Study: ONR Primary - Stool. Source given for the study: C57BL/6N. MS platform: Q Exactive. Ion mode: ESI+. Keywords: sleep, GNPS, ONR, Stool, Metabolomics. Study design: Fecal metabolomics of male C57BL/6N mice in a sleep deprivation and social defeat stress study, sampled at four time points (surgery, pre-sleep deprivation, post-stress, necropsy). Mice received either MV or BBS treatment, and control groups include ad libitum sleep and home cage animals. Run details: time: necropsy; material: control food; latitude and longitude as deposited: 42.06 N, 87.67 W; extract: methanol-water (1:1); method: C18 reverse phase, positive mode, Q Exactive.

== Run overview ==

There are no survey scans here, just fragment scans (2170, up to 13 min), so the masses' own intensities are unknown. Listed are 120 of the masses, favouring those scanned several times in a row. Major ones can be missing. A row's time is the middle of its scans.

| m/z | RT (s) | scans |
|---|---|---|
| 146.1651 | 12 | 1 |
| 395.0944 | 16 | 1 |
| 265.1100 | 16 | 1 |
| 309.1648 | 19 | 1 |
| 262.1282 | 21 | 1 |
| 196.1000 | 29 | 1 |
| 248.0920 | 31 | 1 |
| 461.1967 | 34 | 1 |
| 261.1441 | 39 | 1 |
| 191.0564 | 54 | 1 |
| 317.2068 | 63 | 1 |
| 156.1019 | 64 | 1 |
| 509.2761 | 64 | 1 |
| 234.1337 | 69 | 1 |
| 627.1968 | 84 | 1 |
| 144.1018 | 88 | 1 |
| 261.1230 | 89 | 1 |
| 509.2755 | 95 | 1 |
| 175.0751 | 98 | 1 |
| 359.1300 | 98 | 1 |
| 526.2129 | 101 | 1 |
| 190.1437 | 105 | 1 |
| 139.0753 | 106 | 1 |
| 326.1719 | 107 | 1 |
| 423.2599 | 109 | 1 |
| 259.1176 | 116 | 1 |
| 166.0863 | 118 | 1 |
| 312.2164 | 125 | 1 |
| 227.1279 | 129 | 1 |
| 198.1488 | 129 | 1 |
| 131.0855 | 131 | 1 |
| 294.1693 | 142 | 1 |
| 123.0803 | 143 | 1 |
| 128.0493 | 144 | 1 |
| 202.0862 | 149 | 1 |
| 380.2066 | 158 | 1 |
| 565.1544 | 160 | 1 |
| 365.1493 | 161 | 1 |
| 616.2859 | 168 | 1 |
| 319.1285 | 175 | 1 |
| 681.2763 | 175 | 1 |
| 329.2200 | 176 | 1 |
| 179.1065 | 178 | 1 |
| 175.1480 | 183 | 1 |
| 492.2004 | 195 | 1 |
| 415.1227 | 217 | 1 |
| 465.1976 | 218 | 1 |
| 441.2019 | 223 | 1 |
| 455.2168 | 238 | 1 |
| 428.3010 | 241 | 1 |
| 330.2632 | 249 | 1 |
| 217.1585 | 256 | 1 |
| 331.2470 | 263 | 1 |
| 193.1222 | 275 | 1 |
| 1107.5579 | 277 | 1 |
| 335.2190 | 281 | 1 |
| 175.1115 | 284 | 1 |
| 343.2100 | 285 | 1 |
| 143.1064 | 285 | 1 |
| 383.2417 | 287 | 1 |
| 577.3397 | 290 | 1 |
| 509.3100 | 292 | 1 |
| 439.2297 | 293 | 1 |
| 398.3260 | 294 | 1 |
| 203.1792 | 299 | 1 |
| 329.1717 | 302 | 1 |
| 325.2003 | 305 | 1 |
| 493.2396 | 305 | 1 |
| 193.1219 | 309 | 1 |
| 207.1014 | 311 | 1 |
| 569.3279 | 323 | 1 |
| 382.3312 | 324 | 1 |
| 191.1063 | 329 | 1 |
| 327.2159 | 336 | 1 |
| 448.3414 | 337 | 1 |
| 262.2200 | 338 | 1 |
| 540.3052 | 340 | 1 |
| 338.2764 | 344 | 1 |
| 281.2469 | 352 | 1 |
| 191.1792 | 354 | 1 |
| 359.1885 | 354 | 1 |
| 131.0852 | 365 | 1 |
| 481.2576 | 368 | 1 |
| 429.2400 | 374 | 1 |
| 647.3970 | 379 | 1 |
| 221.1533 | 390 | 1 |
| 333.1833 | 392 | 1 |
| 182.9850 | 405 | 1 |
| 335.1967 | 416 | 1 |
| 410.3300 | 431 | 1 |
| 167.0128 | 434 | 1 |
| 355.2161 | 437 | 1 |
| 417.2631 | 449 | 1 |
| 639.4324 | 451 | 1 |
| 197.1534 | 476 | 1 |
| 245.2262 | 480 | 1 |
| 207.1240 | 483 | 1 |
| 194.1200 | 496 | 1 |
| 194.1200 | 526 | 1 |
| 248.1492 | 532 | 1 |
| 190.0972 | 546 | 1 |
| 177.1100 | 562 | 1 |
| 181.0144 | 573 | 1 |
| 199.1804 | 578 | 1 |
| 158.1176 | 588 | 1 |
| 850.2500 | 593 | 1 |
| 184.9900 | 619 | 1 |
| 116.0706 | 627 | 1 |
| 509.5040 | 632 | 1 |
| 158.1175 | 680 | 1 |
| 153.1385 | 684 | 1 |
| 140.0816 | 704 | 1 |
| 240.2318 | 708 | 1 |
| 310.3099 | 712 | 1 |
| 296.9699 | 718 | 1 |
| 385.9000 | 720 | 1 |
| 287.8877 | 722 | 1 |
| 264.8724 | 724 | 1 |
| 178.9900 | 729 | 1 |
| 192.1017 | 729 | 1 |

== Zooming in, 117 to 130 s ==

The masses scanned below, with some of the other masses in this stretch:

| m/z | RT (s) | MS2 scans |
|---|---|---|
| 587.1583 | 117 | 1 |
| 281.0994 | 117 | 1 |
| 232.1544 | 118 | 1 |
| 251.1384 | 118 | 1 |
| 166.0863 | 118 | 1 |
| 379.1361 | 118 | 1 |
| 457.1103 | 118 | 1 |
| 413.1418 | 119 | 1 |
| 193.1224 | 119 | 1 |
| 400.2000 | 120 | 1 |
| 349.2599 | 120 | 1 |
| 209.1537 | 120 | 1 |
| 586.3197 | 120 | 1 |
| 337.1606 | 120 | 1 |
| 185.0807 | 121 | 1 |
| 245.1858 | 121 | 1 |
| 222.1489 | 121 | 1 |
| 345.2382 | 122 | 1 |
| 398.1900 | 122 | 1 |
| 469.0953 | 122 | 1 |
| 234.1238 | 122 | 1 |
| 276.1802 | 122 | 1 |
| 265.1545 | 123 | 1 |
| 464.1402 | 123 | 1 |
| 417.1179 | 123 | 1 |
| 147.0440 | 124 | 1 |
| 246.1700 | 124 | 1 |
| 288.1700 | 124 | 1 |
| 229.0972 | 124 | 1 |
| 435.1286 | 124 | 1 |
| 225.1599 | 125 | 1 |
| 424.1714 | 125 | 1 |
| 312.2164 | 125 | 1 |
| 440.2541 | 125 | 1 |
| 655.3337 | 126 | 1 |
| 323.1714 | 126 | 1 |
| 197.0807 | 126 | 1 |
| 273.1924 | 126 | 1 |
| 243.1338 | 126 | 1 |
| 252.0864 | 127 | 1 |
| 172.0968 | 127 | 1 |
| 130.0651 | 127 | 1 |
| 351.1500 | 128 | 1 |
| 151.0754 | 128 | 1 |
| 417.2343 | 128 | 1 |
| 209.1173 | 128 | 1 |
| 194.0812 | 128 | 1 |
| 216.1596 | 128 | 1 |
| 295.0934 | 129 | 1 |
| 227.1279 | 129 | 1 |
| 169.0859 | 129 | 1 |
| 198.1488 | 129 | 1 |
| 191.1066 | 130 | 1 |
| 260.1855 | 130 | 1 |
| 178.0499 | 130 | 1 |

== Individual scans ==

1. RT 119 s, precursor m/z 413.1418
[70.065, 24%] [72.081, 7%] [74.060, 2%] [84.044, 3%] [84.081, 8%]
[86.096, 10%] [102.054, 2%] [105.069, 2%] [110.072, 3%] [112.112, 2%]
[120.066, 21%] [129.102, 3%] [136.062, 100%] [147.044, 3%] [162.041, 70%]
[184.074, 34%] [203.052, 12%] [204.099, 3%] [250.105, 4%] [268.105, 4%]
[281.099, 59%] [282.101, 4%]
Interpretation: Tentative: N6-Threonylcarbamoyladenosine (C15H20N6O8, [M+H]+), CC(O)C(NC(=O)Nc1ncnc2c1ncn2C1OC(CO)C(O)C1O)C(=O)O, or a close isomer.
Assigned peaks:
  281.099: C10H13N6O4+
  162.041: C6H4N5O+
  136.062: C5H6N5+
  120.066: C4H10NO3+
  102.054: C4H8NO2+
  74.060: C3H8NO+

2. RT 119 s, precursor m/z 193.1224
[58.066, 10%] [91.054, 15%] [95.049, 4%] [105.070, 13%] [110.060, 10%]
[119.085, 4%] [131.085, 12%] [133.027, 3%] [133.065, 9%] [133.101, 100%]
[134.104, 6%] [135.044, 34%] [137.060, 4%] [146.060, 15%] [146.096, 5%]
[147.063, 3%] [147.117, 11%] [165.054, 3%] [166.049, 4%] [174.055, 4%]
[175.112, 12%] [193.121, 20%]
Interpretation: The ion is C12H17O2+.
Ranked candidates for C12H16O2 [M+H]+:
  CC(=O)OC1CC2CC1C1CC=CC21: 0.21
  C=C(C)C1C=CC2(C)OC(=O)CC2C1: 0.06
  none of these: 0.73
Assigned peaks:
  193.121: C12H17O2+ (precursor)
  175.112: C12H15O+
  147.117: C11H15+
  135.044: C8H7O2+
  133.101: C10H13+
  133.065: C9H9O+
  131.085: C10H11+
  119.085: C9H11+
  105.070: C8H9+
  95.049: C6H7O+
  91.054: C7H7+

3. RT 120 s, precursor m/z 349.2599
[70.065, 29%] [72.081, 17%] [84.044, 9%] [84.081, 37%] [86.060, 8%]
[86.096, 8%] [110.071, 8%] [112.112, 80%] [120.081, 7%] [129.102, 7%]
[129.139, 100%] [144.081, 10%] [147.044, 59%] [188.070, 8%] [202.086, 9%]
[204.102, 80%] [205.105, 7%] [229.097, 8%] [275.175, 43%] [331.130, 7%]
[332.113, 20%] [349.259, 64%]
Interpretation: C19H33N4O2+; most likely C19H32N4O2 as [M+H]+. No structure assigned.
Ranked candidates for C19H32N4O2 [M+H]+:
  NCCCNCCCCNCCCNC(=O)C=Cc1ccc(O)cc1 (in silico): 0.19
  NCCCNCCCCNCCCNC(=O)C=Cc1cccc(O)c1: 0.13
  none of these: 0.68
Assigned peaks:
  349.259: C19H33N4O2+ (precursor)
  275.175: C16H23N2O2+
  204.102: C12H14NO2+
  188.070: C11H10NO2+
  147.044: C9H7O2+
  144.081: C10H10N+
  129.139: C7H17N2+
  129.102: C6H13N2O+
  120.081: C8H10N+
  112.112: C7H14N+
  110.071: C5H8N3+
  86.096: C5H12N+
  86.060: C4H8NO+
  84.081: C5H10N+
  84.044: C4H6NO+
  72.081: C4H10N+
  70.065: C4H8N+

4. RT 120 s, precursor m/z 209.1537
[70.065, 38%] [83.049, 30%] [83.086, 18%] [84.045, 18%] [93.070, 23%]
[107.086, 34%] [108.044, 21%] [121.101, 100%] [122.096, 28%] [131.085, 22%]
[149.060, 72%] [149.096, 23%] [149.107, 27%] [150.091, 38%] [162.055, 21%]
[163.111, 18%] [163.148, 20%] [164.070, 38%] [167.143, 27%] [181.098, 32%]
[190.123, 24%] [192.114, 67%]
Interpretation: Neutral losses: C2H2O to 167.143, CH2O2 to 163.148, C2H6O to 163.111. Fragments with one fitting formula: 167.143 C11H19O+, 163.148 C12H19+, 163.111 C11H15O+, 150.091 C9H12NO+, 149.107 C9H13N2+, 149.096 C10H13O+, 121.101 C9H13+, 107.086 C8H11+, 93.070 C7H9+, 83.086 C6H11+, 83.049 C5H7O+. No confident formula. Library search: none.

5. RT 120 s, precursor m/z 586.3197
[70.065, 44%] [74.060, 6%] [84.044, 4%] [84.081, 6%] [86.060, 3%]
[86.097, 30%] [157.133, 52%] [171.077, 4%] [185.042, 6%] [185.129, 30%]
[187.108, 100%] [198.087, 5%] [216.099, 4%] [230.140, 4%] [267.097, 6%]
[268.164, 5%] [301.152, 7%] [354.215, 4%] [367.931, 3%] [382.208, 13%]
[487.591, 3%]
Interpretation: C25H44N7O9+; most likely C25H43N7O9 as [M+H]+. No structure assigned.
Assigned peaks:
  267.097: C12H15N2O5+
  230.140: C12H16N5+
  198.087: C8H12N3O3+
  187.108: C8H15N2O3+
  185.129: C9H17N2O2+
  157.133: C8H17N2O+
  86.097: C5H12N+
  84.081: C5H10N+
  84.044: C4H6NO+
  74.060: C3H8NO+
  70.065: C4H8N+

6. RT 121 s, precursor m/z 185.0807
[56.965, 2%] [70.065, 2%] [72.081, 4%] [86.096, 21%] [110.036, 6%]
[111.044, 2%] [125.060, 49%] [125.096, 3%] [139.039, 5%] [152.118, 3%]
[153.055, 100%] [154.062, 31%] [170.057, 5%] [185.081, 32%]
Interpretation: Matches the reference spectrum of 3,4,5-Trimethoxyphenol. Formula C9H12O4, ion [M+H]+, structure COc1cc(O)cc(OC)c1OC.
Assigned peaks:
  185.081: C9H13O4+ (precursor)
  154.062: C8H10O3+•
  153.055: C8H9O3+
  139.039: C7H7O3+
  125.060: C7H9O2+
  111.044: C6H7O2+

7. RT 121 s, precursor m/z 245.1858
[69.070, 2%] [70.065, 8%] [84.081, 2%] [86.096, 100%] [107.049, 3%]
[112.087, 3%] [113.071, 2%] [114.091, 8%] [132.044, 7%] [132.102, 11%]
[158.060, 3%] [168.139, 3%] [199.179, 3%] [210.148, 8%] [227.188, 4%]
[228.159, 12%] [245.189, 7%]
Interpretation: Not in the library, but it fragments like ValylIsoleucine (CCC(C)C(NC(=O)C(N)C(C)C)C(=O)O) offset by +14.0157 = +CH2. Ion C12H25N2O3+, neutral C12H24N2O3. The link is tentative.
Assigned peaks:
  199.179: C11H23N2O+
  132.102: C6H14NO2+
  86.096: C5H12N+
  84.081: C5H10N+
  70.065: C4H8N+
  69.070: C5H9+

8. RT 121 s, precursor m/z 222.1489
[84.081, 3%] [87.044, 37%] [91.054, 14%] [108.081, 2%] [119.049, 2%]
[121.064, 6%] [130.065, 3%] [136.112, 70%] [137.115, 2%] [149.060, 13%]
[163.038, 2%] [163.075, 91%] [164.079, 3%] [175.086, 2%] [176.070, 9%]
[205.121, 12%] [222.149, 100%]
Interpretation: The ion is C13H20NO2+.
Assigned peaks:
  222.149: C13H20NO2+ (precursor)
  205.121: C13H17O2+
  163.075: C10H11O2+
  149.060: C9H9O2+
  136.112: C9H14N+
  121.064: C8H9O+
  91.054: C7H7+
  87.044: C4H7O2+

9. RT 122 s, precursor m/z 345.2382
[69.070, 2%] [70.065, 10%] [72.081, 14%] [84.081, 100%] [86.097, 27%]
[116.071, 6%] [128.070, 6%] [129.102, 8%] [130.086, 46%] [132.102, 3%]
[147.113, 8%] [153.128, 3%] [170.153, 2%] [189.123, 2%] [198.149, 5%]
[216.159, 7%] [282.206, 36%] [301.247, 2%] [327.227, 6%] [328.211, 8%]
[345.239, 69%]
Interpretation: C17H33N2O5+; most likely C17H32N2O5 as [M+H]+. No structure assigned.
Ranked candidates for C17H32N2O5 [M+H]+:
  NCCCCC(NC(=O)CCCCCCCCCC(=O)O)C(=O)O (in silico): 0.15
  none of these: 0.85
Assigned peaks:
  345.239: C17H33N2O5+ (precursor)
  328.211: C17H30NO5+
  327.227: C17H31N2O4+
  282.206: C16H28NO3+
  216.159: C11H22NO3+
  198.149: C11H20NO2+
  147.113: C6H15N2O2+
  130.086: C6H12NO2+
  129.102: C6H13N2O+
  128.070: C6H10NO2+
  116.071: C5H10NO2+
  86.097: C5H12N+
  84.081: C5H10N+
  72.081: C4H10N+
  70.065: C4H8N+

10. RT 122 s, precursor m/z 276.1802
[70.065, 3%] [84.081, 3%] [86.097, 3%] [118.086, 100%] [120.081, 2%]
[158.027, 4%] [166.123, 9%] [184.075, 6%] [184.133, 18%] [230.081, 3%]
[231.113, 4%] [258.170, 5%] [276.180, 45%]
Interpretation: Tentative composition C13H26NO5+.
Assigned peaks:
  276.180: C13H26NO5+ (precursor)
  258.170: C13H24NO4+
  184.133: C10H18NO2+
  166.123: C10H16NO+
  118.086: C5H12NO2+

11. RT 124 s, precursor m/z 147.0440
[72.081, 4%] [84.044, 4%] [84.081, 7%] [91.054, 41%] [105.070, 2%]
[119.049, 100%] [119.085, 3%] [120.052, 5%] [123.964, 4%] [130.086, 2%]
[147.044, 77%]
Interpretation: The ion is C9H7O2+. Possibly formed in the source.
Assigned peaks:
  147.044: C9H7O2+ (precursor)
  119.049: C8H7O+
  91.054: C7H7+

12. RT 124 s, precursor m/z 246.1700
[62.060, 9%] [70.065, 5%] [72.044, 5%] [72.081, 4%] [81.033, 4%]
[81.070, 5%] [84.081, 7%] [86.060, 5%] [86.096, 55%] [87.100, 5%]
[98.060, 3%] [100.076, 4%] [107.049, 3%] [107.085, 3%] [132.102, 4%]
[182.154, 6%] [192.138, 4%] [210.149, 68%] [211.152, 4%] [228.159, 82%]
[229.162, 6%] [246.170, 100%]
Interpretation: The ion is C12H24NO4+.
Assigned peaks:
  246.170: C12H24NO4+ (precursor)
  228.159: C12H22NO3+
  210.149: C12H20NO2+
  192.138: C12H18NO+
  182.154: C11H20NO+
  132.102: C6H14NO2+
  107.085: C8H11+
  107.049: C7H7O+
  100.076: C5H10NO+
  98.060: C5H8NO+
  86.096: C5H12N+
  86.060: C4H8NO+
  84.081: C5H10N+
  81.070: C6H9+
  81.033: C5H5O+
  72.081: C4H10N+
  72.044: C3H6NO+
  70.065: C4H8N+
  62.060: C2H8NO+

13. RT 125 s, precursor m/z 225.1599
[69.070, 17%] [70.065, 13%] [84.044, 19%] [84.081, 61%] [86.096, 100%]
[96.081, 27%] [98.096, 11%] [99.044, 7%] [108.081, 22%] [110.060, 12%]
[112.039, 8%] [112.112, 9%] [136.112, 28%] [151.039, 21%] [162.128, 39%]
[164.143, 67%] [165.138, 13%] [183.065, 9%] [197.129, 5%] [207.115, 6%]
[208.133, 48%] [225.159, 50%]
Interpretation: Tentative composition C12H21N2O2+.
Assigned peaks:
  225.159: C12H21N2O2+ (precursor)
  208.133: C12H18NO2+
  197.129: C10H17N2O2+
  165.138: C10H17N2+
  164.143: C11H18N+
  162.128: C11H16N+
  136.112: C9H14N+
  112.112: C7H14N+
  112.039: C5H6NO2+
  110.060: C6H8NO+
  108.081: C7H10N+
  99.044: C5H7O2+
  98.096: C6H12N+
  96.081: C6H10N+
  86.096: C5H12N+
  84.081: C5H10N+
  84.044: C4H6NO+
  70.065: C4H8N+
  69.070: C5H9+

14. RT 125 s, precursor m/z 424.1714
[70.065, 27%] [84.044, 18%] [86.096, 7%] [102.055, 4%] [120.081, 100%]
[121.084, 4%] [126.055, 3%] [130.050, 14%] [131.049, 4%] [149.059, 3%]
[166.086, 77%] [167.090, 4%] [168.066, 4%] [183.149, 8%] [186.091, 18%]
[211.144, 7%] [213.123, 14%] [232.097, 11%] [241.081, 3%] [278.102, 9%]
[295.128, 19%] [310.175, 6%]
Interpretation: C19H26N3O8+; most likely C19H25N3O8 as [M+H]+. No structure assigned.
Ranked candidates for C19H25N3O8 [M+H]+:
  NC(CCC(=O)NC(CCC(=O)NC(Cc1ccccc1)C(=O)O)C(=O)O)C(=O)O (in silico): 0.17
  NC(CCC(=O)NC(CCC(=O)O)C(=O)NC(Cc1ccccc1)C(=O)O)C(=O)O (in silico): 0.03
  none of these: 0.80
Assigned peaks:
  310.175: C15H24N3O4+
  295.128: C14H19N2O5+
  278.102: C14H16NO5+
  232.097: C13H14NO3+
  213.123: C10H17N2O3+
  211.144: C11H19N2O2+
  186.091: C12H12NO+
  183.149: C10H19N2O+
  166.086: C9H12NO2+
  131.049: C9H7O+
  130.050: C5H8NO3+
  120.081: C8H10N+
  102.055: C4H8NO2+
  86.096: C5H12N+
  84.044: C4H6NO+
  70.065: C4H8N+

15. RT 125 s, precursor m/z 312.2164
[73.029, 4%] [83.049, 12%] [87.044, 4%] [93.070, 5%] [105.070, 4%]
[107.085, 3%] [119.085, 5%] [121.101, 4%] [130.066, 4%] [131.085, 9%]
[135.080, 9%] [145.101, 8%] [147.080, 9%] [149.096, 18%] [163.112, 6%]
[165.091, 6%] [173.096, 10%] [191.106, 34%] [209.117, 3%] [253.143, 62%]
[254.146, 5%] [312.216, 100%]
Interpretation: C17H30NO4+; most likely C17H30NO4 as [M]+. No structure assigned.
Ranked candidates for C17H30NO4 [M]+:
  C[N+](C)(C)CCOC(=O)CC1CCC(=O)C1CC=CCCO (in silico): 0.11
  none of these: 0.89
Assigned peaks:
  312.216: C17H30NO4+ (precursor)
  253.143: C14H21O4+
  209.117: C12H17O3+
  165.091: C10H13O2+
  163.112: C11H15O+
  149.096: C10H13O+
  147.080: C10H11O+
  145.101: C11H13+
  135.080: C9H11O+
  131.085: C10H11+
  130.066: C9H8N+
  121.101: C9H13+
  119.085: C9H11+
  107.085: C8H11+
  105.070: C8H9+
  93.070: C7H9+
  87.044: C4H7O2+
  83.049: C5H7O+
  73.029: C3H5O2+

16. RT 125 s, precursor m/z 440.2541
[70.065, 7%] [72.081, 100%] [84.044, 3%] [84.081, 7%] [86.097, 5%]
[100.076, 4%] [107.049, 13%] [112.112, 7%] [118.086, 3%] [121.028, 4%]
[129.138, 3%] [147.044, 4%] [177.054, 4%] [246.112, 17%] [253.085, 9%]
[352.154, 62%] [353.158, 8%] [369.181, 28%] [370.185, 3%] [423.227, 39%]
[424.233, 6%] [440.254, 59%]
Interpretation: Level 4: C25H34N3O4+.
Assigned peaks:
  440.254: C25H34N3O4+ (precursor)
  423.227: C25H31N2O4+
  369.181: C21H25N2O4+
  352.154: C21H22NO4+
  253.085: C16H13O3+
  246.112: C14H16NO3+
  147.044: C9H7O2+
  112.112: C7H14N+
  107.049: C7H7O+
  100.076: C5H10NO+
  86.097: C5H12N+
  84.081: C5H10N+
  72.081: C4H10N+
  70.065: C4H8N+

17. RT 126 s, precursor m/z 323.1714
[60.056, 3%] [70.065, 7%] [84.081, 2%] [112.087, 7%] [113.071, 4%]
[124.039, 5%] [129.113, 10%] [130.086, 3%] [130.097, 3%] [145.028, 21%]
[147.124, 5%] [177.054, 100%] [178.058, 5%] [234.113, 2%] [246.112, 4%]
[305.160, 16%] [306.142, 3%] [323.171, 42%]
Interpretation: C15H23N4O4+; most likely C15H22N4O4 as [M+H]+. No structure assigned. Class: Cinnamic acids and derivatives.
Ranked candidates for C15H22N4O4 [M+H]+:
  COc1cc(C=CC(=O)NCCC(O)CNC(=N)N)ccc1O (in silico): 0.11
  COc1cc(C=CC(=O)NCC(O)CCNC(=N)N)ccc1O (in silico): 0.03
  none of these: 0.86
Assigned peaks:
  323.171: C15H23N4O4+ (precursor)
  305.160: C15H21N4O3+
  177.054: C10H9O3+
  147.124: C5H15N4O+
  145.028: C9H5O2+
  129.113: C5H13N4+
  124.039: C6H6NO2+
  112.087: C5H10N3+
  70.065: C4H8N+

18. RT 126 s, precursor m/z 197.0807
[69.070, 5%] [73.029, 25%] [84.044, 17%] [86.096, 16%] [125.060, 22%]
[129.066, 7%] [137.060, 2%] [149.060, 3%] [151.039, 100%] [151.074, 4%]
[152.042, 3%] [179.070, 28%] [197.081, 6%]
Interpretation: Level 4: C10H12O4 | [M+H]+.
Assigned peaks:
  197.081: C10H13O4+ (precursor)
  179.070: C10H11O3+
  151.039: C8H7O3+
  125.060: C7H9O2+
  73.029: C3H5O2+
  69.070: C5H9+

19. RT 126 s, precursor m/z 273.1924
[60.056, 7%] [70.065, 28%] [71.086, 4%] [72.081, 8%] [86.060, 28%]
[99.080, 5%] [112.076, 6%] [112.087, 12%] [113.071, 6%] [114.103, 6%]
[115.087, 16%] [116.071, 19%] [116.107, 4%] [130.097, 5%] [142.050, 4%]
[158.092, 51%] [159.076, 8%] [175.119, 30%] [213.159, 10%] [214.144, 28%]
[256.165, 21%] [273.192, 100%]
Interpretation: C12H24N4O3, seen as [M+H]+. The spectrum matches Arg-C6:0, CCCCCC(=O)NC(CCCN=C(N)N)C(=O)O (MSI level 2).
Assigned peaks:
  273.192: C12H25N4O3+ (precursor)
  256.165: C12H22N3O3+
  214.144: C11H20NO3+ (piece *CCCC(NC(=O)CCCCC)C(=O)O)
  213.159: C11H21N2O2+
  175.119: C6H15N4O2+ (piece *NC(CCCN=C(N)N)C(=O)O)
  159.076: C6H11N2O3+
  158.092: C6H12N3O2+ (piece *C(CCCN=C(N)N)C(=O)O)
  130.097: C5H12N3O+
  116.107: C6H14NO+ (piece *NC(=O)CCCCC)
  116.071: C5H10NO2+
  115.087: C5H11N2O+
  114.103: C5H12N3+
  113.071: C5H9N2O+
  112.087: C5H10N3+
  99.080: C6H11O+ (piece *C(=O)CCCCC)
  86.060: C4H8NO+
  72.081: C4H10N+
  71.086: C5H11+ (piece *CCCCC)
  70.065: C4H8N+

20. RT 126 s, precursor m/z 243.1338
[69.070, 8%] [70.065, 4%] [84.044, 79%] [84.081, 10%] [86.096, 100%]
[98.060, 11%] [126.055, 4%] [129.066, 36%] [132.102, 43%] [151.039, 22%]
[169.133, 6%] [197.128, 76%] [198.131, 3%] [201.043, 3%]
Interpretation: C11H19N2O4+; most likely C11H18N2O4 as [M+H]+. No structure assigned.
Ranked candidates for C11H18N2O4 [M+H]+:
  3-(5-butan-2-yl-3,6-dioxopiperazin-2-yl)propanoic acid, CCC(C)C1NC(=O)C(CCC(=O)O)NC1=O: 0.06
  PyroglutamylIsoleucine, CCC(C)C(NC(=O)C1CCC(=O)N1)C(=O)O: 0.06
  Pyroglutamylleucine, CC(C)CC(NC(=O)C1CCC(=O)N1)C(=O)O: 0.05
  none of these: 0.83
Assigned peaks:
  197.128: C10H17N2O2+
  169.133: C9H17N2O+
  151.039: C8H7O3+
  132.102: C6H14NO2+
  129.066: C5H9N2O2+
  98.060: C5H8NO+
  86.096: C5H12N+
  84.081: C5H10N+
  84.044: C4H6NO+
  69.070: C5H9+

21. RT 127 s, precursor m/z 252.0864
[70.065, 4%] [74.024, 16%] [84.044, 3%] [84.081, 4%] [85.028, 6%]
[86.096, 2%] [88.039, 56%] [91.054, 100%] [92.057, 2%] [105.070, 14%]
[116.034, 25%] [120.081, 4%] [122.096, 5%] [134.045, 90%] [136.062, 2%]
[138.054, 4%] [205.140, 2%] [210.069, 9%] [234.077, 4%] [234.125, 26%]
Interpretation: Phenylacetylaspartic acid, C12H13NO5, [M+H]+, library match (level 2). SMILES c1ccc(CC(=O)NC(CC(=O)O)C(=O)O)cc1.
Assigned peaks:
  134.045: C4H8NO4+ (piece *NC(CC(=O)O)C(=O)O)
  116.034: C4H6NO3+
  91.054: C7H7+ benzyl/tropylium
  88.039: C3H6NO2+
  74.024: C2H4NO2+

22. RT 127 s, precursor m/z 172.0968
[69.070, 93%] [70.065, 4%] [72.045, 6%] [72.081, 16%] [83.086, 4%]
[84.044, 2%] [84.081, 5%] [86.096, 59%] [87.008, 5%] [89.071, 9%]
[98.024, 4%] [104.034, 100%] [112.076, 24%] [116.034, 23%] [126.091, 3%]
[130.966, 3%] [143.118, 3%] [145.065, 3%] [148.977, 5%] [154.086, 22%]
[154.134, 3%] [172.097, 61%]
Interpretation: The ion is C8H14NO3+.
Assigned peaks:
  172.097: C8H14NO3+ (precursor)
  154.086: C8H12NO2+
  116.034: C4H6NO3+
  112.076: C6H10NO+
  104.034: C3H6NO3+
  98.024: C4H4NO2+
  87.008: C3H3O3+
  86.096: C5H12N+
  84.081: C5H10N+
  72.081: C4H10N+
  72.045: C3H6NO+
  69.070: C5H9+

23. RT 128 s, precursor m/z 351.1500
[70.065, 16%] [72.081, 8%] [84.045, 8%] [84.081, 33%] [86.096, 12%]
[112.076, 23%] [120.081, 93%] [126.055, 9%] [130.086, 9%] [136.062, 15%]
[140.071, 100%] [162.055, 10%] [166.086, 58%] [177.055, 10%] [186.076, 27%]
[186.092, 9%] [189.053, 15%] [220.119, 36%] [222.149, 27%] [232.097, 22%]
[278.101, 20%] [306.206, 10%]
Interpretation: Fragments with one fitting formula: 140.071 C7H10NO2+, 136.062 C5H6N5+, 130.086 C6H12NO2+, 126.055 C6H8NO2+, 120.081 C8H10N+, 112.076 C6H10NO+, 86.096 C5H12N+, 84.081 C5H10N+, 84.045 C4H6NO+, 72.081 C4H10N+, 70.065 C4H8N+. Commonly read as 136.062 (protonated adenine), 120.081 (phenylalanine immonium), 84.081 (lysine or pipecolate immonium), though other structures fit. No confident formula. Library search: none.

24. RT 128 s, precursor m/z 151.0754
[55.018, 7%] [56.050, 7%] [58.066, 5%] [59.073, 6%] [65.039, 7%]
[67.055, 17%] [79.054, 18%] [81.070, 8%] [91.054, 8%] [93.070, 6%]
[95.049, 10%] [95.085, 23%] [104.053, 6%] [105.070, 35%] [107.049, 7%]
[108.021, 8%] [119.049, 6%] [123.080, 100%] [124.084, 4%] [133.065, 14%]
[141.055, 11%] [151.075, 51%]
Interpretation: The ion is C9H11O2+.
Assigned peaks:
  151.075: C9H11O2+ (precursor)
  133.065: C9H9O+
  123.080: C8H11O+
  119.049: C8H7O+
  107.049: C7H7O+
  105.070: C8H9+
  95.085: C7H11+
  95.049: C6H7O+
  93.070: C7H9+
  91.054: C7H7+
  81.070: C6H9+
  79.054: C6H7+
  67.055: C5H7+
  65.039: C5H5+
  55.018: C3H3O+

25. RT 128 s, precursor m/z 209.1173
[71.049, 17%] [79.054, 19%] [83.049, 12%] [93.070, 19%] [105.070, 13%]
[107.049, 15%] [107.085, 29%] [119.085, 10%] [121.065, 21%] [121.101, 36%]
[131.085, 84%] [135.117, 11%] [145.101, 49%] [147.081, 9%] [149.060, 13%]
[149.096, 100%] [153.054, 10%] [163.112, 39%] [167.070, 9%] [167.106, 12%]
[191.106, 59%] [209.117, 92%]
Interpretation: The ion is C12H17O3+.
Assigned peaks:
  209.117: C12H17O3+ (precursor)
  191.106: C12H15O2+
  167.106: C10H15O2+
  167.070: C9H11O3+
  163.112: C11H15O+
  153.054: C8H9O3+
  149.096: C10H13O+
  149.060: C9H9O2+
  147.081: C10H11O+
  145.101: C11H13+
  135.117: C10H15+
  131.085: C10H11+
  121.101: C9H13+
  121.065: C8H9O+
  119.085: C9H11+
  107.085: C8H11+
  107.049: C7H7O+
  105.070: C8H9+
  93.070: C7H9+
  83.049: C5H7O+
  79.054: C6H7+
  71.049: C4H7O+

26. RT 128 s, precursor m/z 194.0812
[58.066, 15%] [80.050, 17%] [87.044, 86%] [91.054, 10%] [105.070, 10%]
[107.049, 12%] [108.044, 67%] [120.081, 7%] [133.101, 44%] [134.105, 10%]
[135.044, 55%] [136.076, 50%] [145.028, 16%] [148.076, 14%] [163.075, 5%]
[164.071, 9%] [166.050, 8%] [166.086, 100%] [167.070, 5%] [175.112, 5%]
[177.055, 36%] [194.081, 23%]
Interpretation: The ion is C10H12NO3+.
Ranked candidates:
  4-[2-formyl-5-(hydroxymethyl)pyrrol-1-yl]butanoic acid, O=Cc1ccc(CO)n1CCCC(=O)O as [M+H-H2O]+: 0.49
  CCC1C(=O)OCc2ccc(C=O)n21 as [M+H]+: 0.09
  none of these: 0.42
Assigned peaks:
  194.081: C10H12NO3+ (precursor)
  177.055: C10H9O3+
  167.070: C9H11O3+
  166.086: C9H12NO2+
  166.050: C8H8NO3+
  164.071: C9H10NO2+
  148.076: C9H10NO+
  145.028: C9H5O2+
  136.076: C8H10NO+
  135.044: C8H7O2+
  120.081: C8H10N+
  108.044: C6H6NO+
  107.049: C7H7O+
  105.070: C8H9+
  91.054: C7H7+
  87.044: C4H7O2+
  80.050: C5H6N+
  58.066: C3H8N+

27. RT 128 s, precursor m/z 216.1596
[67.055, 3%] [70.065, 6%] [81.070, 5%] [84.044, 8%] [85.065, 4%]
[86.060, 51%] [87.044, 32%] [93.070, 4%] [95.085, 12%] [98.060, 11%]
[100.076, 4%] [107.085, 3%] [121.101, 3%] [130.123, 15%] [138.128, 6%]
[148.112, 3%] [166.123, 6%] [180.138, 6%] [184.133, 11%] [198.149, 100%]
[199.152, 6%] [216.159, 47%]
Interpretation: C11H22NO3+; most likely C11H21NO3 as [M+H]+. No structure assigned.
Assigned peaks:
  216.159: C11H22NO3+ (precursor)
  198.149: C11H20NO2+
  184.133: C10H18NO2+
  180.138: C11H18NO+
  166.123: C10H16NO+
  138.128: C9H16N+
  130.123: C7H16NO+
  98.060: C5H8NO+
  95.085: C7H11+
  87.044: C4H7O2+
  86.060: C4H8NO+
  84.044: C4H6NO+
  81.070: C6H9+
  70.065: C4H8N+

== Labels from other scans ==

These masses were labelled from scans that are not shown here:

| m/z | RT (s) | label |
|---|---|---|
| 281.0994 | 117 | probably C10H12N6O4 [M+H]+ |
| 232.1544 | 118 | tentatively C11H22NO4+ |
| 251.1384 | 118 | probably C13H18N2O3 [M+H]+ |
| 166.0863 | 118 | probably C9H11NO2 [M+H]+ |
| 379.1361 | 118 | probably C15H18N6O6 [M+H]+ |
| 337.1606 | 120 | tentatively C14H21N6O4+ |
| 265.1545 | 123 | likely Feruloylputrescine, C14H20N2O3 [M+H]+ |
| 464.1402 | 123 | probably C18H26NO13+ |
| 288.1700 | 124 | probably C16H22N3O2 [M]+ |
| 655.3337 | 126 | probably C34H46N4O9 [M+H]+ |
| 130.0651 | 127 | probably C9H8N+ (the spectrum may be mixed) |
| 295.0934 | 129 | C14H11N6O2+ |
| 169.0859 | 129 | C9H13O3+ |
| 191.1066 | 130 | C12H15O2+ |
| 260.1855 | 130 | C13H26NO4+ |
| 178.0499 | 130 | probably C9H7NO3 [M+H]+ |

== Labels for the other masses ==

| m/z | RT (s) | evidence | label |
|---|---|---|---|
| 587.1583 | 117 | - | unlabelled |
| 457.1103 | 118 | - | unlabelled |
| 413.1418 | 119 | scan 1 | tentatively N6-Threonylcarbamoyladenosine or an isomer, C15H20N6O8 [M+H]+ |
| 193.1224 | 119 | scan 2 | C12H17O2+ |
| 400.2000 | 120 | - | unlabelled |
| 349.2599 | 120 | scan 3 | probably C19H32N4O2 [M+H]+ |
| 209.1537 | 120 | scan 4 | unlabelled |
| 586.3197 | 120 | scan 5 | probably C25H43N7O9 [M+H]+ |
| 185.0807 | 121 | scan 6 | putatively 3,4,5-Trimethoxyphenol, C9H12O4 [M+H]+ |
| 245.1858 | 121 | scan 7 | C12H25N2O3+ |
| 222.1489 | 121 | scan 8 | C13H20NO2+ |
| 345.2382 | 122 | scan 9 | probably C17H32N2O5 [M+H]+ |
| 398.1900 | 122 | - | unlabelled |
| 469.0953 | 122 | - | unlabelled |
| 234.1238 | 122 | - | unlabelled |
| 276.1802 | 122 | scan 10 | tentatively C13H26NO5+ |
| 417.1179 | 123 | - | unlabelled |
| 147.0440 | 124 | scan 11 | C9H7O2+ |
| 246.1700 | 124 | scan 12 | C12H24NO4+ |
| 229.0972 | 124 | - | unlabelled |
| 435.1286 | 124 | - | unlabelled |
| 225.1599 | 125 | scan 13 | tentatively C12H21N2O2+ |
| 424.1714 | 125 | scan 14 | probably C19H25N3O8 [M+H]+ |
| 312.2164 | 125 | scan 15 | probably C17H30NO4 [M]+ |
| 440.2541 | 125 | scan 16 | C25H34N3O4+ |
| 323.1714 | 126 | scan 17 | probably C15H22N4O4 [M+H]+ |
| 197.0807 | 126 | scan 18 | probably C10H12O4 [M+H]+ |
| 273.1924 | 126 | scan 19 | putatively Arg-C6:0, C12H24N4O3 [M+H]+ |
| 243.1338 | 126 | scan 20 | probably C11H18N2O4 [M+H]+ |
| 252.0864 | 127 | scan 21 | putatively Phenylacetylaspartic acid, C12H13NO5 [M+H]+ |
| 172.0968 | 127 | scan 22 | C8H14NO3+ |
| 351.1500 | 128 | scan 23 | unlabelled |
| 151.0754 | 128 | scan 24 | C9H11O2+ |
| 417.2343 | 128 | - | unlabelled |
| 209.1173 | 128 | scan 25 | C12H17O3+ |
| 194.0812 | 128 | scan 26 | C10H12NO3+ |
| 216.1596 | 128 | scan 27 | probably C11H21NO3 [M+H]+ |
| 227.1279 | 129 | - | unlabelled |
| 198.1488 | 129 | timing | probably [M+H-H2O]+ of the molecule that gives 216.1596 (C11H21NO3) |

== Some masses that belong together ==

- At 128 s, 2 masses probably come from one molecule, C11H21NO3: 216.1596 [M+H]+ and 198.1488 [M+H-H2O]+.